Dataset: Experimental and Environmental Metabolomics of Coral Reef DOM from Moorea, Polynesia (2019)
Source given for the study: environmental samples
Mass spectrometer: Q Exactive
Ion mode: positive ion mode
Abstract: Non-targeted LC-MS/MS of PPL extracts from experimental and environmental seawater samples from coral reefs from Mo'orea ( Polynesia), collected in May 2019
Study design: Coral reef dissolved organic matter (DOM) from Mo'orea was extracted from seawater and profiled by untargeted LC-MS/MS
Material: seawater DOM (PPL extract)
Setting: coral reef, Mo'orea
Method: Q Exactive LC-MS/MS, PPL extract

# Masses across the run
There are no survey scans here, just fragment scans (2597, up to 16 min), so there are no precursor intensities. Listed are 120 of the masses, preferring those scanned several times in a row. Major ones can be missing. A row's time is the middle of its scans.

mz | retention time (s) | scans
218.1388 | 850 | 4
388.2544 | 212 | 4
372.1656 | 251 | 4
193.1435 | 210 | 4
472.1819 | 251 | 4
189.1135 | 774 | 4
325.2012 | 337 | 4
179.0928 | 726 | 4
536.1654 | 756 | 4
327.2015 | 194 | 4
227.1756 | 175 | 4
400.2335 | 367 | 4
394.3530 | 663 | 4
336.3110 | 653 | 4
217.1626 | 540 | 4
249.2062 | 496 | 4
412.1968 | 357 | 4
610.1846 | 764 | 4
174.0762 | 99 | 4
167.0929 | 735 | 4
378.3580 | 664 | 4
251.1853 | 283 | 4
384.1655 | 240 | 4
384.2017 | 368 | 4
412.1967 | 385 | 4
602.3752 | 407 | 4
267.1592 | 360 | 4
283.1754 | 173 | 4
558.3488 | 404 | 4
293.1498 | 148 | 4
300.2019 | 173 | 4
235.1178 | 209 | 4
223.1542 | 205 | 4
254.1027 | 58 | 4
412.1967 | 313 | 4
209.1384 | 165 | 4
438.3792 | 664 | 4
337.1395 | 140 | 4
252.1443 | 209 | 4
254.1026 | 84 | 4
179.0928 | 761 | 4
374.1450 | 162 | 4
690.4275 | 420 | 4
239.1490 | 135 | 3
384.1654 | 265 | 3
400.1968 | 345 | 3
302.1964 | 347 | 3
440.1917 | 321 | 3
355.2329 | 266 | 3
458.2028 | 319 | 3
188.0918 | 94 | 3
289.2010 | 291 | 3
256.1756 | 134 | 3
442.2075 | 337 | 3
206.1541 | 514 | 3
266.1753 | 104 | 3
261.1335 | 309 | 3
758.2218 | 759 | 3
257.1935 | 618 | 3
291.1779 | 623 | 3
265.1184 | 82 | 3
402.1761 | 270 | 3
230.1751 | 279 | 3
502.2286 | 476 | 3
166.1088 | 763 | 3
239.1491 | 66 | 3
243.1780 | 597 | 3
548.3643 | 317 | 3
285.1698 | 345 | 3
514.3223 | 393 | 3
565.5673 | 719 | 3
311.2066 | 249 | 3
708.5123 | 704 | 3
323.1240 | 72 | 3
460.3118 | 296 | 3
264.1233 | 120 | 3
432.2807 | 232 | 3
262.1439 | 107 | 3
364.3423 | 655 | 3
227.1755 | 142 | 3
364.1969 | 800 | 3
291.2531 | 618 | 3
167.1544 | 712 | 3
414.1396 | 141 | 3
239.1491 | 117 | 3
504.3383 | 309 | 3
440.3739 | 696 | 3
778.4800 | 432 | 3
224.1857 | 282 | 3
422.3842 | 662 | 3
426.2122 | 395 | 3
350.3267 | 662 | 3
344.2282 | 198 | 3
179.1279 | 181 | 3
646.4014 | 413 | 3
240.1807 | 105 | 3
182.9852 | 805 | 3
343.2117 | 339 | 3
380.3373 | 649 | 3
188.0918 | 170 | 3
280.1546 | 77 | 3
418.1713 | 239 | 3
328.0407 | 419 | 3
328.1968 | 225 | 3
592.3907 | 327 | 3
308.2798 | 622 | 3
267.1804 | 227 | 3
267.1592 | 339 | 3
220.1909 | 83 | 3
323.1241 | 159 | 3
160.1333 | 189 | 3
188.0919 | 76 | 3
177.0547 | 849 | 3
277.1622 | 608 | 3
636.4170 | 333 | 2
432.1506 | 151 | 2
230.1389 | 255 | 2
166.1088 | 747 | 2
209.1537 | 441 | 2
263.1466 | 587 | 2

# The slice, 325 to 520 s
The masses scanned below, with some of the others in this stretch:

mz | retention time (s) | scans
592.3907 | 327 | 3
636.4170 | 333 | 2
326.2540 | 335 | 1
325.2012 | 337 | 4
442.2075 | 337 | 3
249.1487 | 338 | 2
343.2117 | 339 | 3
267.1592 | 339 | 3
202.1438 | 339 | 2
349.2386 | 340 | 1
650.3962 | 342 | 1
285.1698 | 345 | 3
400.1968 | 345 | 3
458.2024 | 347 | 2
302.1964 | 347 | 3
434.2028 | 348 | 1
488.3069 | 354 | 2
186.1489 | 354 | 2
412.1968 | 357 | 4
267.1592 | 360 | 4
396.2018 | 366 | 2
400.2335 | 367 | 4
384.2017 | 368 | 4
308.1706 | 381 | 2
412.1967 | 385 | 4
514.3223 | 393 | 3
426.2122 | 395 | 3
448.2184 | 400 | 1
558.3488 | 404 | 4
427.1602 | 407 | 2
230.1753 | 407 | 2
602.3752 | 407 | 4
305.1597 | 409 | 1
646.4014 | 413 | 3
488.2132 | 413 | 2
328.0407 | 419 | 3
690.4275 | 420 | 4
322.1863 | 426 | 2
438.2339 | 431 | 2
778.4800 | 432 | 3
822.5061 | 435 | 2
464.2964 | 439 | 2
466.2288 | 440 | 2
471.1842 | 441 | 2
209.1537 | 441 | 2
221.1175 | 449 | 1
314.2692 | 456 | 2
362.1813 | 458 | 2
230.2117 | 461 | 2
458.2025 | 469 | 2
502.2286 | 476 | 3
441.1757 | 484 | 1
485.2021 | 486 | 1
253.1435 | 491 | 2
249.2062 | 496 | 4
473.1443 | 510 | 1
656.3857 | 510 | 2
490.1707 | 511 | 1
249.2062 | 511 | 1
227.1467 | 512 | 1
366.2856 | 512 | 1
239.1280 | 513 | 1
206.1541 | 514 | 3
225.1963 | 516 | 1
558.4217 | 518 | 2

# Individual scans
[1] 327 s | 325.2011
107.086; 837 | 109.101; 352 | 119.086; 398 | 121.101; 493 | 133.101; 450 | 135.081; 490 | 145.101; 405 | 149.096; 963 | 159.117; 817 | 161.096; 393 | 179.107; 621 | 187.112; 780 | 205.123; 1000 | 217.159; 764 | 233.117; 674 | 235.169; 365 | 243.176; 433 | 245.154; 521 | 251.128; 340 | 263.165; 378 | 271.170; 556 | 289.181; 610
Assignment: The ion is C18H29O5+.
Peak formulas, by exact mass: 107.086: C8H11+; 109.101: C8H13+; 119.086: C9H11+; 121.101: C9H13+; 133.101: C10H13+; 135.081: C9H11O+; 145.101: C11H13+; 149.096: C10H13O+; 159.117: C12H15+; 161.096: C11H13O+; 179.107: C11H15O2+; 205.123: C13H17O2+; 217.159: C15H21O+; 235.169: C15H23O2+ (C3H6O3 lost); 243.176: C17H23O+; 245.154: C16H21O2+; 251.128: C14H19O4+ (C4H10O lost); 263.165: C16H23O3+ (C2H6O2 lost); 271.170: C18H23O2+ (3 H2O lost); 289.181: C18H25O3+ (2 H2O lost)

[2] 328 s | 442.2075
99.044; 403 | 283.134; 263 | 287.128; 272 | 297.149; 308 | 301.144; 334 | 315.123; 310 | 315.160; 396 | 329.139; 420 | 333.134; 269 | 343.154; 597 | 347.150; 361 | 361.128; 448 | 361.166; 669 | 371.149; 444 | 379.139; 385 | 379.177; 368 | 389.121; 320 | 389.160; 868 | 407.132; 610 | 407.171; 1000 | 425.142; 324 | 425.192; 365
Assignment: Likely formula C21H28O9 ([M+NH4]+, ion C21H32NO9+).
Peak formulas, by exact mass: 99.044: C5H7O2+; 283.134: C18H19O3+; 297.149: C19H21O3+; 301.144: C18H21O4+; 315.123: C18H19O5+; 315.160: C19H23O4+; 329.139: C19H21O5+; 333.134: C18H21O6+; 343.154: C20H23O5+; 347.150: C19H23O6+; 361.128: C19H21O7+; 361.166: C20H25O6+; 371.149: C21H23O6+; 379.139: C19H23O8+; 379.177: C20H27O7+ (CH5NO2 lost); 389.160: C21H25O7+ (2 H2O + NH3 lost); 407.171: C21H27O8+ (H2O + NH3 lost)

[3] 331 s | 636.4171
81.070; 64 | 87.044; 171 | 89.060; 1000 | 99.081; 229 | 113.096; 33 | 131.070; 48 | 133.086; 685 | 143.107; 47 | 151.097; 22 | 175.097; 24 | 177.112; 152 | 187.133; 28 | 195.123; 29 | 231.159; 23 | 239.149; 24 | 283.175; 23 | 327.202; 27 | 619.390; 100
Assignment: Likely formula C28H58O14 ([M+NH4]+, ion C28H62NO14+).
Peak formulas, by exact mass: 81.070: C6H9+; 87.044: C4H7O2+; 89.060: C4H9O2+; 99.081: C6H11O+; 131.070: C6H11O3+; 133.086: C6H13O3+; 143.107: C8H15O2+; 177.112: C8H17O4+; 619.390: C28H59O14+ (NH3 lost)

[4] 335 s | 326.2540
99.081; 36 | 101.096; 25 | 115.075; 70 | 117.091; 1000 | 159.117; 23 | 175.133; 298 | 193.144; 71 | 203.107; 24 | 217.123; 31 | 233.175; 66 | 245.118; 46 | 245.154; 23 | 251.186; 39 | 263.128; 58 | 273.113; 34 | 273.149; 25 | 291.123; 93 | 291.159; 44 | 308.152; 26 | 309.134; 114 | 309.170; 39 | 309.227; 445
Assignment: Likely formula C15H32O6 ([M+NH4]+, ion C15H36NO6+).
Peak formulas, by exact mass: 115.075: C6H11O2+; 117.091: C6H13O2+; 175.133: C9H19O3+; 193.144: C9H21O4+; 233.175: C12H25O4+; 309.227: C15H33O6+ (NH3 lost)

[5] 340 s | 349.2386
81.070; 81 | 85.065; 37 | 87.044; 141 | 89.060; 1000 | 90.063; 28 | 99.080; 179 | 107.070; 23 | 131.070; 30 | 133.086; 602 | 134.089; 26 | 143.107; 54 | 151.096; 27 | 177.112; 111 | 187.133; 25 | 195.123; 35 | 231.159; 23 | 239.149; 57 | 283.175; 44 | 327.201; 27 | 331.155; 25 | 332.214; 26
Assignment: Best ion formula, uncertain: C21H33O4+.
Peak formulas, by exact mass: 81.070: C6H9+; 87.044: C4H7O2+; 99.080: C6H11O+; 143.107: C8H15O2+

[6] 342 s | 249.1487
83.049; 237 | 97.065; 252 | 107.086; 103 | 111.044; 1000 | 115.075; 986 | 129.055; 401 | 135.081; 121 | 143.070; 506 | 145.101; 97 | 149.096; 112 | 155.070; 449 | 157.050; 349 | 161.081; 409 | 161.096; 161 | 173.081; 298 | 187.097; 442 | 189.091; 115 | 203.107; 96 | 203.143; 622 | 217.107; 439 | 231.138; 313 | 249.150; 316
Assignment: The ion is C15H21O3+.
Peak formulas, by exact mass: 83.049: C5H7O+; 97.065: C6H9O+; 107.086: C8H11+; 111.044: C6H7O2+; 115.075: C6H11O2+; 129.055: C6H9O3+; 135.081: C9H11O+; 143.070: C7H11O3+; 145.101: C11H13+; 149.096: C10H13O+; 155.070: C8H11O3+ (C7H10 lost); 161.096: C11H13O+ (C4H8O2 lost); 189.091: C12H13O2+ (C3H8O lost); 203.107: C13H15O2+ (C2H6O lost); 203.143: C14H19O+ (CH2O2 lost); 231.138: C15H19O2+ (H2O lost); 249.150: C15H21O3+ (precursor)

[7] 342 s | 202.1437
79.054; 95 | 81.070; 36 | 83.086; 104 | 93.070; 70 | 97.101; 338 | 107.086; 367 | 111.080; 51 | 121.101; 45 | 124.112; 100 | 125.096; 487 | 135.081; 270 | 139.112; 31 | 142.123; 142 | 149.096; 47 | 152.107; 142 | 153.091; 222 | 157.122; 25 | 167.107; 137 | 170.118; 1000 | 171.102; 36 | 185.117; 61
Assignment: Likely formula C10H19NO3 ([M+H]+, ion C10H20NO3+). Likely class: Fatty Acyls.
Possible structures for C10H19NO3 [M+H]+ (probability): methyl 9-amino-9-oxononanoate, COC(=O)CCCCCCCC(N)=O, p=0.42; 10-amino-10-oxodecanoic acid, NC(=O)CCCCCCCCC(=O)O, p=0.03; 8-amino-3,6-dimethyl-8-oxooctanoic acid, CC(CCC(C)CC(=O)O)CC(N)=O, p=0.03; none of these, p=0.52
Peak formulas, by exact mass: 79.054: C6H7+; 83.086: C6H11+; 93.070: C7H9+; 97.101: C7H13+; 107.086: C8H11+; 111.080: C7H11O+ (C3H9NO2 lost); 121.101: C9H13+; 124.112: C8H14N+ (C2H6O3 lost); 125.096: C8H13O+ (C2H7NO2 lost); 135.081: C9H11O+; 142.123: C8H16NO+ (C2H4O2 lost); 149.096: C10H13O+ (2 H2O + NH3 lost); 152.107: C9H14NO+; 153.091: C9H13O2+; 167.107: C10H15O2+ (H2O + NH3 lost); 170.118: C9H16NO2+ (CH4O lost); 185.117: C10H17O3+ (NH3 lost)

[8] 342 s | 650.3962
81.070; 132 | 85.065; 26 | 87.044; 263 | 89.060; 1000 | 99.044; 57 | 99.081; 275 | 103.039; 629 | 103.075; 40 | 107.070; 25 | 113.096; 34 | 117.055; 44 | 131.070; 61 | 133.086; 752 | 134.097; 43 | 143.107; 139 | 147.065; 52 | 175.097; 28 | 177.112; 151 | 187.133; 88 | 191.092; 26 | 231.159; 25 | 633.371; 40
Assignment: Likely formula C28H56O15 ([M+NH4]+, ion C28H60NO15+). Likely class: Carboxylic acids and derivatives.
Possible structures for C28H56O15 [M+NH4]+ (probability): CCOC(=O)COCCOCCOCCOCCOCCOCCOCCOCCOCCOCCOCCOCCO (in silico), p=0.06; COC(=O)CCOCCOCCOCCOCCOCCOCCOCCOCCOCCOCCOCCOCCO, p=0.04; none of these, p=0.90
Peak formulas, by exact mass: 81.070: C6H9+; 87.044: C4H7O2+; 89.060: C4H9O2+; 99.044: C5H7O2+; 99.081: C6H11O+; 103.039: C4H7O3+; 103.075: C5H11O2+; 117.055: C5H9O3+; 131.070: C6H11O3+; 133.086: C6H13O3+; 143.107: C8H15O2+; 147.065: C6H11O4+; 177.112: C8H17O4+; 187.133: C10H19O3+; 633.371: C28H57O15+ (NH3 lost)

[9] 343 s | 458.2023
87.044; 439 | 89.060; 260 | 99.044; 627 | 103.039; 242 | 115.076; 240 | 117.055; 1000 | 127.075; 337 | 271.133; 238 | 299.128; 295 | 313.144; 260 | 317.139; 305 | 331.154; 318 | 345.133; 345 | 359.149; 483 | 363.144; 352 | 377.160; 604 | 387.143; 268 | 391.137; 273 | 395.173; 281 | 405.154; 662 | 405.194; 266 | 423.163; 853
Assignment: Likely formula C21H28O10 ([M+NH4]+, ion C21H32NO10+).
Peak formulas, by exact mass: 87.044: C4H7O2+; 89.060: C4H9O2+; 99.044: C5H7O2+; 103.039: C4H7O3+; 115.076: C6H11O2+; 117.055: C5H9O3+; 127.075: C7H11O2+; 299.128: C18H19O4+; 313.144: C19H21O4+; 317.139: C18H21O5+; 331.154: C19H23O5+; 345.133: C19H21O6+; 359.149: C20H23O6+; 363.144: C19H23O7+; 377.160: C20H25O7+; 387.143: C21H23O7+; 405.154: C21H25O8+ (2 H2O + NH3 lost)

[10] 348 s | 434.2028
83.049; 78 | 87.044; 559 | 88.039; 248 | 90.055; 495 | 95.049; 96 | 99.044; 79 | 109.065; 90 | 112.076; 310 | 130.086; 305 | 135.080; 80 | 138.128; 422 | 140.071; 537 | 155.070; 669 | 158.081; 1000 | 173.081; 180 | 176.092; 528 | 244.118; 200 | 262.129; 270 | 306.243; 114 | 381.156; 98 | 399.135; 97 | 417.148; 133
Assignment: Best ion formula, uncertain: C19H32NO10+.
Peak formulas, by exact mass: 83.049: C5H7O+; 87.044: C4H7O2+; 88.039: C3H6NO2+; 90.055: C3H8NO2+; 95.049: C6H7O+; 99.044: C5H7O2+; 109.065: C7H9O+; 112.076: C6H10NO+; 130.086: C6H12NO2+; 135.080: C9H11O+; 138.128: C9H16N+; 140.071: C7H10NO2+; 155.070: C8H11O3+; 158.081: C7H12NO3+; 173.081: C8H13O4+; 176.092: C7H14NO4+; 244.118: C11H18NO5+; 262.129: C11H20NO6+; 381.156: C19H25O8+ (2 H2O + NH3 lost)

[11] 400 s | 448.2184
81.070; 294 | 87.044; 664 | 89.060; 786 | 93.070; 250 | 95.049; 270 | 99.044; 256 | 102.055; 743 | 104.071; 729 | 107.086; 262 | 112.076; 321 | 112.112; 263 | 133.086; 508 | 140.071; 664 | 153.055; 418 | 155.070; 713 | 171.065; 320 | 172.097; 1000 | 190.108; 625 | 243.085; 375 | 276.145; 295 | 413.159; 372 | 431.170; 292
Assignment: Best ion formula, uncertain: C20H34NO10+. This ion alone may not settle the call.
Peak formulas, by exact mass: 81.070: C6H9+; 87.044: C4H7O2+; 89.060: C4H9O2+; 93.070: C7H9+; 95.049: C6H7O+; 99.044: C5H7O2+; 102.055: C4H8NO2+; 104.071: C4H10NO2+; 107.086: C8H11+; 112.076: C6H10NO+; 112.112: C7H14N+; 133.086: C6H13O3+; 140.071: C7H10NO2+; 153.055: C8H9O3+; 155.070: C8H11O3+; 171.065: C8H11O4+; 172.097: C8H14NO3+; 190.108: C8H16NO4+; 276.145: C12H22NO6+

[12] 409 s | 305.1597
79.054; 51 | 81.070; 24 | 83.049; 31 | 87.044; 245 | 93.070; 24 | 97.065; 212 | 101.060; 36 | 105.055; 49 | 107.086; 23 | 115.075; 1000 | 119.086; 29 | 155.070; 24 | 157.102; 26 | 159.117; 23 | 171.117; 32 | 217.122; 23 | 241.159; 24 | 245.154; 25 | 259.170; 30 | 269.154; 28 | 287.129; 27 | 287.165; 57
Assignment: Likely formula C14H24O7 ([M+H]+, ion C14H25O7+).
Peak formulas, by exact mass: 79.054: C6H7+; 87.044: C4H7O2+; 97.065: C6H9O+; 105.055: C4H9O3+; 115.075: C6H11O2+

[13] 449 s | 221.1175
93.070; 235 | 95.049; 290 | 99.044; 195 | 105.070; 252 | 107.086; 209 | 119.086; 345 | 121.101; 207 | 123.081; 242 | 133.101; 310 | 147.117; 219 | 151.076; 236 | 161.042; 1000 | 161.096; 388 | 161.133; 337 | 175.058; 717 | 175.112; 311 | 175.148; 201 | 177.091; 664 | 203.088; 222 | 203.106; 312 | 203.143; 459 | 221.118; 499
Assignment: The ion is C13H17O3+.
Peak formulas, by exact mass: 93.070: C7H9+; 95.049: C6H7O+; 99.044: C5H7O2+; 105.070: C8H9+; 107.086: C8H11+; 119.086: C9H11+; 121.101: C9H13+; 123.081: C8H11O+ (C5H6O2 lost); 133.101: C10H13+ (C3H4O3 lost); 147.117: C11H15+ (C2H2O3 lost); 151.076: C9H11O2+ (C4H6O lost); 161.096: C11H13O+ (C2H4O2 lost); 175.112: C12H15O+ (CH2O2 lost); 177.091: C11H13O2+ (C2H4O lost); 203.106: C13H15O2+ (H2O lost); 221.118: C13H17O3+ (precursor)

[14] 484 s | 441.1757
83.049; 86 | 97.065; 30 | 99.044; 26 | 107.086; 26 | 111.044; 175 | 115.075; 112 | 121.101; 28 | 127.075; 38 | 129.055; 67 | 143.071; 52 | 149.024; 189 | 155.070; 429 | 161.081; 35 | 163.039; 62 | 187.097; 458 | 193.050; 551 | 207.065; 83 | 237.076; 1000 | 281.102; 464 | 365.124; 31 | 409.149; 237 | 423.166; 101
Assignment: Likely formula C21H28O10 ([M+H]+, ion C21H29O10+).
Peak formulas, by exact mass: 83.049: C5H7O+; 111.044: C6H7O2+; 115.075: C6H11O2+; 129.055: C6H9O3+; 143.071: C7H11O3+; 149.024: C8H5O3+; 155.070: C8H11O3+; 163.039: C9H7O3+; 187.097: C9H15O4+; 193.050: C10H9O4+; 207.065: C11H11O4+; 237.076: C12H13O5+; 281.102: C14H17O6+; 409.149: C20H25O9+ (CH4O lost); 423.166: C21H27O9+ (H2O lost)

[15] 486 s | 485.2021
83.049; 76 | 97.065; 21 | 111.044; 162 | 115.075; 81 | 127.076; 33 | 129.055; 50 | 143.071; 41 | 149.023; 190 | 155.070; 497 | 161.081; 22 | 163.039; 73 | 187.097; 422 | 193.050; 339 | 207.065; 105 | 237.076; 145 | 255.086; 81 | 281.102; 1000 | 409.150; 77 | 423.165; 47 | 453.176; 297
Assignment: Likely formula C23H32O11 ([M+H]+, ion C23H33O11+).
Peak formulas, by exact mass: 83.049: C5H7O+; 111.044: C6H7O2+; 115.075: C6H11O2+; 129.055: C6H9O3+; 143.071: C7H11O3+; 149.023: C8H5O3+; 155.070: C8H11O3+; 163.039: C9H7O3+; 187.097: C9H15O4+; 193.050: C10H9O4+; 207.065: C11H11O4+; 237.076: C12H13O5+; 255.086: C12H15O6+; 281.102: C14H17O6+; 409.150: C20H25O9+ (C3H8O2 lost); 423.165: C21H27O9+ (C2H6O2 lost); 453.176: C22H29O10+ (CH4O lost)

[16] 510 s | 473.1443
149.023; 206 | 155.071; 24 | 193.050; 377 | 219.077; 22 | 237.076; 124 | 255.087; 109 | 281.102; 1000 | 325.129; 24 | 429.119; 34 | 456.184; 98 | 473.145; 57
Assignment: Likely formula C24H24O10 ([M+H]+, ion C24H25O10+).
Possible structures for C24H24O10 [M+H]+ (probability): O=C1OCCOCCOC(=O)c2ccc(cc2)C(=O)OCCOCCOC(=O)c2ccc1cc2, p=0.18; O=C1OCCOCCOC(=O)c2ccccc2C(=O)OCCOCCOC(=O)c2ccccc21, p=0.18; O=C1OCCOCCOC(=O)c2cccc(c2)C(=O)OCCOCCOC(=O)c2cccc1c2, p=0.05; none of these, p=0.59
Peak formulas, by exact mass: 149.023: C8H5O3+; 193.050: C10H9O4+; 237.076: C12H13O5+; 255.087: C12H15O6+; 281.102: C14H17O6+; 473.145: C24H25O10+ (precursor)

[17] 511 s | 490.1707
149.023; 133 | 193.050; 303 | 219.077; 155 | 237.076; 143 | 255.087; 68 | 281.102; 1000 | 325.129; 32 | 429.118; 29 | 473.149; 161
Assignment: Appears at about the same time as scan 16, and together they fit one molecule, C24H24O10, as [M+H]+ there and [M+NH4]+ here. That would make the ion C24H28NO10+.
Peak formulas, by exact mass: 149.023: C8H5O3+; 193.050: C10H9O4+; 237.076: C12H13O5+; 255.087: C12H15O6+; 281.102: C14H17O6+

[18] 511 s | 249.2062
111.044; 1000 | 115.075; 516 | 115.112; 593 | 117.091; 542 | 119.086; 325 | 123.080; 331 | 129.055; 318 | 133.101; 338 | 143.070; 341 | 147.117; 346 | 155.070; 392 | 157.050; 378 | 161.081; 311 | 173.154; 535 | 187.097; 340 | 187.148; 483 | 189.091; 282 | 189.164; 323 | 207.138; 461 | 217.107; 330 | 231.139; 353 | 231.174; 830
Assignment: Likely formula C13H28O4 ([M+H]+, ion C13H29O4+).

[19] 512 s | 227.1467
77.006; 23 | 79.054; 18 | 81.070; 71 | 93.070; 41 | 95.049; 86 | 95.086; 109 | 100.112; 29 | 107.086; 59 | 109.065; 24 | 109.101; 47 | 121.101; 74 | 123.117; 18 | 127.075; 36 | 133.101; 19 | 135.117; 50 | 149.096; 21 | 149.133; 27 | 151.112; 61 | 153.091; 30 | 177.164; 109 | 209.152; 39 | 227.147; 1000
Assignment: Likely formula C13H22OS ([M+H]+, ion C13H23OS+).
Peak formulas, by exact mass: 77.006: C2H5OS+; 79.054: C6H7+; 81.070: C6H9+; 93.070: C7H9+; 95.049: C6H7O+; 95.086: C7H11+; 107.086: C8H11+; 109.065: C7H9O+; 109.101: C8H13+; 121.101: C9H13+; 123.117: C9H15+; 133.101: C10H13+; 135.117: C10H15+ (C3H8OS lost); 149.096: C10H13O+; 149.133: C11H17+ (C2H6OS lost); 151.112: C10H15O+ (C3H8S lost); 177.164: C13H21+ (H2OS lost); 227.147: C13H23OS+ (precursor)

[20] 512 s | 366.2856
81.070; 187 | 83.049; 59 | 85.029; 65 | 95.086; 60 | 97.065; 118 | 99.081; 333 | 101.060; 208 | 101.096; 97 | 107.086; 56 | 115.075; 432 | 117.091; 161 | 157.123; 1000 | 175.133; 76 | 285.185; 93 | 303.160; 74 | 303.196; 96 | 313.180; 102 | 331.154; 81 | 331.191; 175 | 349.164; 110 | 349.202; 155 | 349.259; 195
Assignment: Likely formula C18H36O6 ([M+NH4]+, ion C18H40NO6+).
Peak formulas, by exact mass: 81.070: C6H9+; 83.049: C5H7O+; 85.029: C4H5O2+; 95.086: C7H11+; 97.065: C6H9O+; 99.081: C6H11O+; 101.060: C5H9O2+; 101.096: C6H13O+; 107.086: C8H11+; 115.075: C6H11O2+; 117.091: C6H13O2+; 157.123: C9H17O2+; 175.133: C9H19O3+; 349.259: C18H37O6+ (NH3 lost)

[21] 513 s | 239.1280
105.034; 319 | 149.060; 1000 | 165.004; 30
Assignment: [M+H]+ of C13H18O4; best candidate, uncertain: 2-(2-ethoxyethoxy)ethyl benzoate, CCOCCOCCOC(=O)c1ccccc1.
Possible structures for C13H18O4 [M+H]+ (probability): 2-(2-ethoxyethoxy)ethyl benzoate, CCOCCOCCOC(=O)c1ccccc1, p=0.55; none of these, p=0.45
Peak formulas, by exact mass: 105.034: C7H5O+; 149.060: C9H9O2+ (C4H10O2 lost)

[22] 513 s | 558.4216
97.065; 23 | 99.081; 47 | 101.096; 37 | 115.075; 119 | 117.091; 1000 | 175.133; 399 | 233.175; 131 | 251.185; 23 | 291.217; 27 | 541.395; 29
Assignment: [M+NH4]+ of C27H56O10; best candidate, uncertain: PPG (9), CC(O)COC(C)COC(C)COC(C)COC(C)COC(C)COC(C)COC(C)COC(C)CO.
Possible structures for C27H56O10 [M+NH4]+ (probability): PPG (9), CC(O)COC(C)COC(C)COC(C)COC(C)COC(C)COC(C)COC(C)COC(C)CO, p=0.67; none of these, p=0.33
Peak formulas, by exact mass: 99.081: C6H11O+; 115.075: C6H11O2+; 117.091: C6H13O2+; 175.133: C9H19O3+; 233.175: C12H25O4+

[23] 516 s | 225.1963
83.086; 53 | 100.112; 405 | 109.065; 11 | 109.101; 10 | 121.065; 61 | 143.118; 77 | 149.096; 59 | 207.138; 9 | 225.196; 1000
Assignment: Likely Dicyclohexylurea, O=C(NC1CCCCC1)NC1CCCCC1 or a close isomer (C13H24N2O, [M+H]+).
Possible structures for C13H24N2O [M+H]+ (probability): Dicyclohexylurea, O=C(NC1CCCCC1)NC1CCCCC1, p=0.49; none of these, p=0.51
Peak formulas, by exact mass: 83.086: C6H11+; 100.112: C6H14N+; 121.065: C8H9O+; 143.118: C7H15N2O+ (C6H10 lost); 225.196: C13H25N2O+ (precursor)

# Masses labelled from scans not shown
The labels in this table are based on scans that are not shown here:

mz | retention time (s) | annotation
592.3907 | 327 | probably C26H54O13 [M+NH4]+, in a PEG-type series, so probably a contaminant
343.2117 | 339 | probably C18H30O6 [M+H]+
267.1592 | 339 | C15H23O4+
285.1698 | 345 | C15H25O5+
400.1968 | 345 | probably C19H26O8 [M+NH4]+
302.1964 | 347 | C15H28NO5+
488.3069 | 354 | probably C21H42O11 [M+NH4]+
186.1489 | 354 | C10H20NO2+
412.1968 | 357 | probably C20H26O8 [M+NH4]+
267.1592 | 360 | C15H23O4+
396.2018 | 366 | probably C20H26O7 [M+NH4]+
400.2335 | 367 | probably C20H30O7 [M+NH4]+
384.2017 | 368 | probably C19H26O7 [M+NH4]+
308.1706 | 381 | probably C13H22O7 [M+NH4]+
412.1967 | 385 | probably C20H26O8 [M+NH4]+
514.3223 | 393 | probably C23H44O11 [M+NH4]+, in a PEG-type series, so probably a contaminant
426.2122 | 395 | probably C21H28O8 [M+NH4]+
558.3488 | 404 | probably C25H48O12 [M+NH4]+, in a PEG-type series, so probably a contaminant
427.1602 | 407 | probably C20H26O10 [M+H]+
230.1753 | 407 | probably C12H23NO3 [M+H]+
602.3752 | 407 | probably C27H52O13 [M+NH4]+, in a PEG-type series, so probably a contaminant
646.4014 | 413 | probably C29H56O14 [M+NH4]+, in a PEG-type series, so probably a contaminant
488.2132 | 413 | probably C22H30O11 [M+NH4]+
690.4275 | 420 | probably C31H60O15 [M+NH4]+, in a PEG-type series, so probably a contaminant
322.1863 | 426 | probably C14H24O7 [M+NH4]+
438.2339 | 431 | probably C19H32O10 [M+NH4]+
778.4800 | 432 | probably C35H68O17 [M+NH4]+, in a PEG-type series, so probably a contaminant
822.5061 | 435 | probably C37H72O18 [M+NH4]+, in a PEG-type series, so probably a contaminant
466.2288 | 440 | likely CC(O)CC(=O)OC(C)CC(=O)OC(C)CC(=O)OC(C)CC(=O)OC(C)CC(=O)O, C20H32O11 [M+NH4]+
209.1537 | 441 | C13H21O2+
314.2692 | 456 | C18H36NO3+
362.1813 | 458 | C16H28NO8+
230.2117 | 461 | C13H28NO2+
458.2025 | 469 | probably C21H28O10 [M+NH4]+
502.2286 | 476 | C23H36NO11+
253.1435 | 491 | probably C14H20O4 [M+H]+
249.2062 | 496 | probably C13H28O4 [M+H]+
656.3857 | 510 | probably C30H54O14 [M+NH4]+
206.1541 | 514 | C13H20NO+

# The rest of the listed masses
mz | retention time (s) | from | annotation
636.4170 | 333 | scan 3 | probably C28H58O14 [M+NH4]+, in a PEG-type series, so probably a contaminant
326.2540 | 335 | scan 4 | probably C15H32O6 [M+NH4]+
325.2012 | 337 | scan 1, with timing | probably [M+H-H2O]+ of the molecule that gives 343.2117 (C18H30O6)
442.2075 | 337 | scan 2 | probably C21H28O9 [M+NH4]+
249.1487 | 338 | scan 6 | C15H21O3+
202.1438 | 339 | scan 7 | probably C10H19NO3 [M+H]+
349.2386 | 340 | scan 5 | tentatively C21H33O4+
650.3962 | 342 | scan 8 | probably C28H56O15 [M+NH4]+
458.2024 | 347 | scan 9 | probably C21H28O10 [M+NH4]+
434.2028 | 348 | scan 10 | tentatively C19H32NO10+
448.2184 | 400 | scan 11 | tentatively C20H34NO10+
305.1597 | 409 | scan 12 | probably C14H24O7 [M+H]+
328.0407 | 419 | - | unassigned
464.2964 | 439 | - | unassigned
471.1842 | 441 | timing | probably [M+Na]+ of the molecule that gives 466.2288 (C20H32O11)
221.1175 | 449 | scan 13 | C13H17O3+
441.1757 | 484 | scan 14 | probably C21H28O10 [M+H]+
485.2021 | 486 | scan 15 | probably C23H32O11 [M+H]+
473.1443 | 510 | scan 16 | probably C24H24O10 [M+H]+
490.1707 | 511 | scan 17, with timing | probably [M+NH4]+ of the molecule that gives 473.1443 (C24H24O10)
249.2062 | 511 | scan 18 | probably C13H28O4 [M+H]+
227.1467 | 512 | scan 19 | probably C13H22OS [M+H]+
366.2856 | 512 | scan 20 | probably C18H36O6 [M+NH4]+
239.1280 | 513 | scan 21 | tentatively 2-(2-ethoxyethoxy)ethyl benzoate, C13H18O4 [M+H]+, usually a lab contaminant
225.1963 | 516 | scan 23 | likely Dicyclohexylurea or an isomer, C13H24N2O [M+H]+, usually a lab contaminant
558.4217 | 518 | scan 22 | tentatively PPG (9), C27H56O10 [M+NH4]+, usually a lab contaminant

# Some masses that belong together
- At 339 s, 2 masses probably come from one molecule, C18H30O6: 343.2117 [M+H]+ and 325.2012 [M+H-H2O]+.
- At 440 s, 2 masses probably come from one molecule, likely CC(O)CC(=O)OC(C)CC(=O)OC(C)CC(=O)OC(C)CC(=O)OC(C)CC(=O)O (C20H32O11): 466.2288 [M+NH4]+ and 471.1842 [M+Na]+.
- At 510 s, 2 masses probably come from one molecule, C24H24O10: 473.1443 [M+H]+ and 490.1707 [M+NH4]+.